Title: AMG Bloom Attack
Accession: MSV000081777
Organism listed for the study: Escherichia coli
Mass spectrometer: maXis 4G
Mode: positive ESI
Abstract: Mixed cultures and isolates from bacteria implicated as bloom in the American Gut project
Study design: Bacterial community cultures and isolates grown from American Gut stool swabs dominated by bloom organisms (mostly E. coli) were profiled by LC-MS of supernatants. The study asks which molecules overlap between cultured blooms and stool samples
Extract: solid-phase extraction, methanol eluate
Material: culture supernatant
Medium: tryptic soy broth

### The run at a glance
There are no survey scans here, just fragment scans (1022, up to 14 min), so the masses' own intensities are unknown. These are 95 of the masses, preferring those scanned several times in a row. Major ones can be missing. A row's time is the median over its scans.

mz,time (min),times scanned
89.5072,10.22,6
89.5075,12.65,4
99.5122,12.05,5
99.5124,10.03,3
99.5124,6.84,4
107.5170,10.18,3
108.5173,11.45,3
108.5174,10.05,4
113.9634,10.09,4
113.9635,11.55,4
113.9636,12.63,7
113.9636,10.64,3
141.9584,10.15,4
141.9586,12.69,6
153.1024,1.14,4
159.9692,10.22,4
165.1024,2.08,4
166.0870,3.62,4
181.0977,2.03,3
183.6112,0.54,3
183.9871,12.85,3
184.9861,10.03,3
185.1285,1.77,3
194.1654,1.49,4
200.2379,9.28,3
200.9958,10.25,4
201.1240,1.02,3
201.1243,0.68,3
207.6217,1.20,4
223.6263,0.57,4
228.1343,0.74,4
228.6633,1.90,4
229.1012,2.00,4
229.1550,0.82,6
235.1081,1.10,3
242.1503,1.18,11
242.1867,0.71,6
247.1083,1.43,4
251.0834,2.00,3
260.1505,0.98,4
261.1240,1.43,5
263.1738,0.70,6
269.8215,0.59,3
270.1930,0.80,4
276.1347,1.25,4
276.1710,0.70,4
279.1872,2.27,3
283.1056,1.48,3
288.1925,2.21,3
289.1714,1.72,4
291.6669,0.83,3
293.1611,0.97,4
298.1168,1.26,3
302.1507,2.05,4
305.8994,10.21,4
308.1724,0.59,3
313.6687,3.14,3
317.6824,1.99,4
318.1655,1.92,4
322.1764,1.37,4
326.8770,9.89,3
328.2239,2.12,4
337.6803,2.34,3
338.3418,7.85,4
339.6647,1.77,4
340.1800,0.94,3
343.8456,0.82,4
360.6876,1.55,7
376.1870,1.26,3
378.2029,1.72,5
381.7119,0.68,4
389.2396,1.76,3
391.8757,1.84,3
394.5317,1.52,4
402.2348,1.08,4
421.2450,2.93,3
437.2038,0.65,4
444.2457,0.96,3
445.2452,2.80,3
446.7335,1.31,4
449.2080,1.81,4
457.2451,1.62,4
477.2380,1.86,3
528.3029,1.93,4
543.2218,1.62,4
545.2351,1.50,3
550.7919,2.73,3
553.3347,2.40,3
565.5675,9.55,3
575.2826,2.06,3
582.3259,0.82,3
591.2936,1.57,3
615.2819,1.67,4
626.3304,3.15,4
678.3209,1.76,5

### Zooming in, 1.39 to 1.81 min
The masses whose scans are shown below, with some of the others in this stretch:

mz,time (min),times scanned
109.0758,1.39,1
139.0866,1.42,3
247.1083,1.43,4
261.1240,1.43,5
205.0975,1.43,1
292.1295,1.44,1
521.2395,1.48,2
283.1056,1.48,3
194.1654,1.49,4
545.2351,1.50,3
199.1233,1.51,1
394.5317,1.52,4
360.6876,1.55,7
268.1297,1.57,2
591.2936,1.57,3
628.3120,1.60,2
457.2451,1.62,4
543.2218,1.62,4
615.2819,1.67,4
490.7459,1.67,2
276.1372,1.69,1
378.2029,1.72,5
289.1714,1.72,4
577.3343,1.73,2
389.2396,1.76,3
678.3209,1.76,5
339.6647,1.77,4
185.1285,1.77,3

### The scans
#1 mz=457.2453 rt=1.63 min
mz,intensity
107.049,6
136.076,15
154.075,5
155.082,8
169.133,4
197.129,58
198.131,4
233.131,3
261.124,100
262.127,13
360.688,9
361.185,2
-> [M+H]+ of C24H32N4O5; a weak lead is Mabetailiamide, CC(C)C1NC(=O)C2CCCN2C(=O)C(Cc2ccc(O)cc2)NC(=O)C2CCCN2C1=O or something close to it. Estimated probability 0.59. Class: Carboxylic acids and derivatives.
Fragment ions:
  107.049 C7H7O+
  136.076 C8H10NO+
  155.082 C7H11N2O2+
  169.133 C9H17N2O+
  197.129 C10H17N2O2+
  261.124 C14H17N2O3+

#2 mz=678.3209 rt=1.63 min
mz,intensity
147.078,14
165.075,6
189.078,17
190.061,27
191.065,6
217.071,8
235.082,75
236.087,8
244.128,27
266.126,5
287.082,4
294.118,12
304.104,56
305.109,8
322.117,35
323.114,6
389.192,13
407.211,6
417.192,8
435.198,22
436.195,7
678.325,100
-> Best ion formula, uncertain: C29H44N9O10+. Estimated probability 0.84.
Fragment ions:
  189.078 C9H9N4O+
  190.061 C9H8N3O2+
  678.325 C29H44N9O10+ precursor

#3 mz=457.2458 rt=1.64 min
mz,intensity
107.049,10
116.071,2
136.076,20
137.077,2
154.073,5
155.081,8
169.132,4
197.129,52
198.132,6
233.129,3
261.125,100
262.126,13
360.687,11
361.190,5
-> [M+H]+ of C24H32N4O5; a weak lead is Mabetailiamide, CC(C)C1NC(=O)C2CCCN2C(=O)C(Cc2ccc(O)cc2)NC(=O)C2CCCN2C1=O or something close to it. Estimated probability 0.59. Class: Carboxylic acids and derivatives.
Fragment ions:
  107.049 C7H7O+
  136.076 C8H10NO+
  155.081 C7H11N2O2+
  197.129 C10H17N2O2+

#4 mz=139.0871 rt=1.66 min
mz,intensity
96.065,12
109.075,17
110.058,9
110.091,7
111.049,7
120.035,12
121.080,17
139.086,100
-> Best ion formula, uncertain: C7H11N2O+.

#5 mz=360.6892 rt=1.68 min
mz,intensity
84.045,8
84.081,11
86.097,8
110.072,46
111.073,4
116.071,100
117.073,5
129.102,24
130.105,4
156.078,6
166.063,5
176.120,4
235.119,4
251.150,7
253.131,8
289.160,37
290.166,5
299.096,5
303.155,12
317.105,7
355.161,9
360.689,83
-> Low-mass fragments fit 116.071 C5H10NO2+, 86.097 C5H12N+, 84.081 C5H10N+, 84.045 C4H6NO+.

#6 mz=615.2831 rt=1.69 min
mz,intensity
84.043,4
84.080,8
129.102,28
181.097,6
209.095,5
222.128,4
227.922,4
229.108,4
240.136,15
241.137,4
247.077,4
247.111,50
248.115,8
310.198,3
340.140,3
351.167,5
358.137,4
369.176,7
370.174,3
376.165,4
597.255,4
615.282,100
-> Ion C26H43N6O9S+, likely [M+H]+ of C26H42N6O9S; structure open. A better scan would help confirm this. Estimated probability 0.74.
Fragment ions:
  84.043 C4H6NO+
  84.080 C5H10N+
  129.102 C6H13N2O+
  181.097 C9H13N2O2+
  615.282 C26H43N6O9S+ precursor

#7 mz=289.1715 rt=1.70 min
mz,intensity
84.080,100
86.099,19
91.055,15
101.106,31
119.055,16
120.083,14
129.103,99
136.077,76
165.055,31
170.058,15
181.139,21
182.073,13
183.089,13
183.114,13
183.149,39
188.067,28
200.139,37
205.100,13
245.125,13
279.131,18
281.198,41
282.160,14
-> Low-mass fragments fit 101.106 C5H13N2+, 91.055 C7H7+, 84.080 C5H10N+. Commonly read as 91.055 (benzyl or tropylium), 84.080 (lysine or pipecolate immonium), though other structures fit.

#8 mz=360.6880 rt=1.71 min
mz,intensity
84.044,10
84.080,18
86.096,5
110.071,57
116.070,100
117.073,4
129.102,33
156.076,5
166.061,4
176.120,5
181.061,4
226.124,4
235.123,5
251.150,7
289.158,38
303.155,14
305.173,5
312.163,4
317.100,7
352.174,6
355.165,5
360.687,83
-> Low-mass fragments fit 116.070 C5H10NO2+, 84.080 C5H10N+. Commonly read as 84.080 (lysine or pipecolate immonium), though other structures fit.

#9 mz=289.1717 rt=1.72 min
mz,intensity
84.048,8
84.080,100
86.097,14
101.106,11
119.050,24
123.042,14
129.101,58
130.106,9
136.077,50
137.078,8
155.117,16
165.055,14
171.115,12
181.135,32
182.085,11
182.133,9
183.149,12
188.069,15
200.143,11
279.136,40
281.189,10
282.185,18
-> Low-mass fragments fit 101.106 C5H13N2+, 86.097 C5H12N+, 84.080 C5H10N+. Commonly read as 84.080 (lysine or pipecolate immonium), though other structures fit.

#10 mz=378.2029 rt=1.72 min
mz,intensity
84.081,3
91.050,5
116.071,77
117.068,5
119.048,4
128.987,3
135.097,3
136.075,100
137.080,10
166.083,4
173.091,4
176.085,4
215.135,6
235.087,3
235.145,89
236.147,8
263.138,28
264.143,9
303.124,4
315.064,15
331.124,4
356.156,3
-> [M+H]+ of C19H27N3O5; probably Tyr-Val-Pro, CC(C)C(NC(=O)C(N)Cc1ccc(O)cc1)C(=O)N1CCCC1C(=O)O or a near isomer. Estimated probability 0.76. Class: Carboxylic acids and derivatives.
Fragment ions:
  91.050 C2H7N2O2+
  116.071 C5H10NO2+
  117.068 C9H9+
  119.048 C8H7O+
  136.075 C8H10NO+
  173.091 C7H13N2O3+
  263.138 C14H19N2O3+

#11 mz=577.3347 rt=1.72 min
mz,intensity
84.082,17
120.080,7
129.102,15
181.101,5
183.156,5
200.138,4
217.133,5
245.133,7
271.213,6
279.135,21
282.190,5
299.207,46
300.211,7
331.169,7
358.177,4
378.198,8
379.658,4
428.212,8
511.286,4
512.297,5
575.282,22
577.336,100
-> Ion C28H45N6O7+, likely [M+H]+ of C28H44N6O7; structure open. Estimated probability 0.75.
Fragment ions:
  84.082 C5H10N+
  120.080 C8H10N+
  129.102 C6H13N2O+
  181.101 C14H13+
  200.138 C9H18N3O2+
  217.133 C13H17N2O+
  271.213 C13H27N4O2+
  299.207 C14H27N4O3+
  331.169 C12H23N6O5+
  358.177 C19H24N3O4+
  428.212 C18H30N5O7+
  577.336 C28H45N6O7+ precursor

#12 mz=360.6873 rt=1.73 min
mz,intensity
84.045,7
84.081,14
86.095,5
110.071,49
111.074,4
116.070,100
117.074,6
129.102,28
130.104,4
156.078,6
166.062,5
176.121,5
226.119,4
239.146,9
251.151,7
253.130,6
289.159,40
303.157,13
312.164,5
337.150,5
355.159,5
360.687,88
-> Low-mass fragments fit 116.070 C5H10NO2+, 86.095 C5H12N+, 84.081 C5H10N+, 84.045 C4H6NO+.

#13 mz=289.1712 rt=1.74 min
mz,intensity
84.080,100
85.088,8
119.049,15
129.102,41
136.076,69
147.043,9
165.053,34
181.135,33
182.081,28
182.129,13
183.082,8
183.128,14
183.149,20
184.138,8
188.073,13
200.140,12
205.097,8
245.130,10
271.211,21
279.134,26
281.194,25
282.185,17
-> Low-mass fragments fit 84.080 C5H10N+. Commonly read as 84.080 (lysine or pipecolate immonium), though other structures fit.

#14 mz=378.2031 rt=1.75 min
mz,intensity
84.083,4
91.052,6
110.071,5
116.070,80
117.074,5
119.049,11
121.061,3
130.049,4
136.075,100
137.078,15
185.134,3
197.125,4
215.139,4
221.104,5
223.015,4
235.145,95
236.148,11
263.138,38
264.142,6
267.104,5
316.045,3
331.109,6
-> Ion C19H28N3O5+, likely [M+H]+ of C19H27N3O5; structure open. Estimated probability 0.94. Class: Carboxylic acids and derivatives.
Fragment ions:
  110.071 C5H8N3+
  116.070 C5H10NO2+
  119.049 C8H7O+
  136.075 C8H10NO+
  215.139 C10H19N2O3+
  235.145 C13H19N2O2+
  263.138 C14H19N2O3+
Possible structures for C19H27N3O5 [M+H]+ (probability):
  27% Val-Tyr-Pro, CC(C)C(N)C(=O)NC(Cc1ccc(O)cc1)C(=O)N1CCCC1C(=O)O
  20% Tyr-Val-Pro, CC(C)C(NC(=O)C(N)Cc1ccc(O)cc1)C(=O)N1CCCC1C(=O)O
  53% not listed

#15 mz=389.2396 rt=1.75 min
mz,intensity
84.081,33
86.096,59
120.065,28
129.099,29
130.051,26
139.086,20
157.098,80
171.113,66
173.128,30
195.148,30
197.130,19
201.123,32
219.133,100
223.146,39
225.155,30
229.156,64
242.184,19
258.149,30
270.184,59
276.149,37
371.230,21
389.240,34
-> Best ion formula, uncertain: C17H33N4O6+. Estimated probability 0.59.
Fragment ions:
  84.081 C5H10N+
  86.096 C5H12N+
  120.065 C4H10NO3+
  139.086 C7H11N2O+
  157.098 C7H13N2O2+
  171.113 C8H15N2O2+
  173.128 C8H17N2O2+
  195.148 C11H19N2O+
  197.130 C10H17N2O2+
  201.123 C9H17N2O3+
  219.133 C9H19N2O4+
  223.146 C12H19N2O2+
  225.155 C7H21N4O4+
  242.184 C12H24N3O2+
  258.149 C16H20NO2+
  371.230 C17H31N4O5+
  389.240 C17H33N4O6+ precursor
Possible structures for C17H32N4O6 [M+H]+ (probability):
  7% CC(N)C(=O)NC(C(=O)NC(C(=O)NC(C(=O)O)C(C)O)C(C)C)C(C)C
  3% CCCC(NC(=O)CNC(=O)C(N)CC(C)C)C(=O)NC(C(=O)O)C(C)O (in silico)
  90% not listed

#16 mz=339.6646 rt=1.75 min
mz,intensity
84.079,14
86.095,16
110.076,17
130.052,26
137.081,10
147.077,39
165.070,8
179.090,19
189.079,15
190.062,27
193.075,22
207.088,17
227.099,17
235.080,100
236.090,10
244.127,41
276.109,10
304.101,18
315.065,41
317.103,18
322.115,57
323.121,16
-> Low-mass fragments fit 86.095 C5H12N+. Commonly read as 86.095 (leucine or isoleucine immonium), though other structures fit.

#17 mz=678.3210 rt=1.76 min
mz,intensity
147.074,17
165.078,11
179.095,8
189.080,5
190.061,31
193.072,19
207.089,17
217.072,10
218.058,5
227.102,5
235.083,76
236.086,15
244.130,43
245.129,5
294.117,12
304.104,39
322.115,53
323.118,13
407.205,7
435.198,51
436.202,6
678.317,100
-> Best ion formula, uncertain: C29H44N9O10+. Estimated probability 0.84.
Fragment ions:
  190.061 C9H8N3O2+
  678.317 C29H44N9O10+ precursor

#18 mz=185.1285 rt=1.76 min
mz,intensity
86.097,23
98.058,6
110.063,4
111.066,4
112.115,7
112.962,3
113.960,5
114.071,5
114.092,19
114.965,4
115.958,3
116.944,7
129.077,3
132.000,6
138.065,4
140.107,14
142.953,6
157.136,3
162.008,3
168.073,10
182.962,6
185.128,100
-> Ion C9H17N2O2+, likely [M+H]+ of C9H16N2O2; structure open.

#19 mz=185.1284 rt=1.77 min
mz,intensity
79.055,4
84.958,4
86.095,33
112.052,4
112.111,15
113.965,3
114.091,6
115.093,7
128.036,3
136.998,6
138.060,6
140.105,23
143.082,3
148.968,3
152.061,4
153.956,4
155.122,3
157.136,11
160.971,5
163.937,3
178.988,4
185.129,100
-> Ion C9H17N2O2+, likely [M+H]+ of C9H16N2O2; structure open.

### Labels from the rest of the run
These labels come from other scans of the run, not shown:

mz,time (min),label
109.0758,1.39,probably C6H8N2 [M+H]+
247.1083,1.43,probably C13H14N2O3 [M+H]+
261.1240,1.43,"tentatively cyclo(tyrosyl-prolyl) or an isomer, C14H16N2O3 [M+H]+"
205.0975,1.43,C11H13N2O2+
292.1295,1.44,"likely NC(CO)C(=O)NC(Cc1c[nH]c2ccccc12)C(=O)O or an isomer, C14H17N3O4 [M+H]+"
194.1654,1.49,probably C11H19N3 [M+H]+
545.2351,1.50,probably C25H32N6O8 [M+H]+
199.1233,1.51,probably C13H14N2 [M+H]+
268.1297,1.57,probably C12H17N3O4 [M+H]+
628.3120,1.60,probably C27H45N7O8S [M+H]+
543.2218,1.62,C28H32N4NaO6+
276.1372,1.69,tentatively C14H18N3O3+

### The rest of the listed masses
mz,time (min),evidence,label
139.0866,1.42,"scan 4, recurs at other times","tentatively C7H11N2O+ (perhaps background, or a peak's tail)"
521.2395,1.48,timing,probably [2M+H]+ of the molecule that gives 261.1240 (tentatively cyclo(tyrosyl-prolyl) or an isomer)
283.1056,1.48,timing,probably [M+Na]+ of the molecule that gives 261.1240 (tentatively cyclo(tyrosyl-prolyl) or an isomer)
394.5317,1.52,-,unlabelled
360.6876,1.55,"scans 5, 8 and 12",unlabelled
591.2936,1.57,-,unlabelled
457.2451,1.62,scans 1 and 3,"tentatively Mabetailiamide or an isomer, C24H32N4O5 [M+H]+"
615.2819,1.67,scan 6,probably C26H42N6O9S [M+H]+
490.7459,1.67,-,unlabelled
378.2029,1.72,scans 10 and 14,"likely Tyr-Val-Pro or an isomer, C19H27N3O5 [M+H]+"
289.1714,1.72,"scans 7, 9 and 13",unlabelled
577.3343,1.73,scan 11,probably C28H44N6O7 [M+H]+
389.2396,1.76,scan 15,tentatively C17H33N4O6+
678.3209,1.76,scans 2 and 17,tentatively C29H44N9O10+
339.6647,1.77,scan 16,unlabelled
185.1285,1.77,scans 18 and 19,probably C9H16N2O2 [M+H]+

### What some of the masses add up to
- At 1.43 min, 3 masses probably come from one molecule, tentatively cyclo(tyrosyl-prolyl) or an isomer (C14H16N2O3): 261.1240 [M+H]+, 283.1056 [M+Na]+ and 521.2395 [2M+H]+.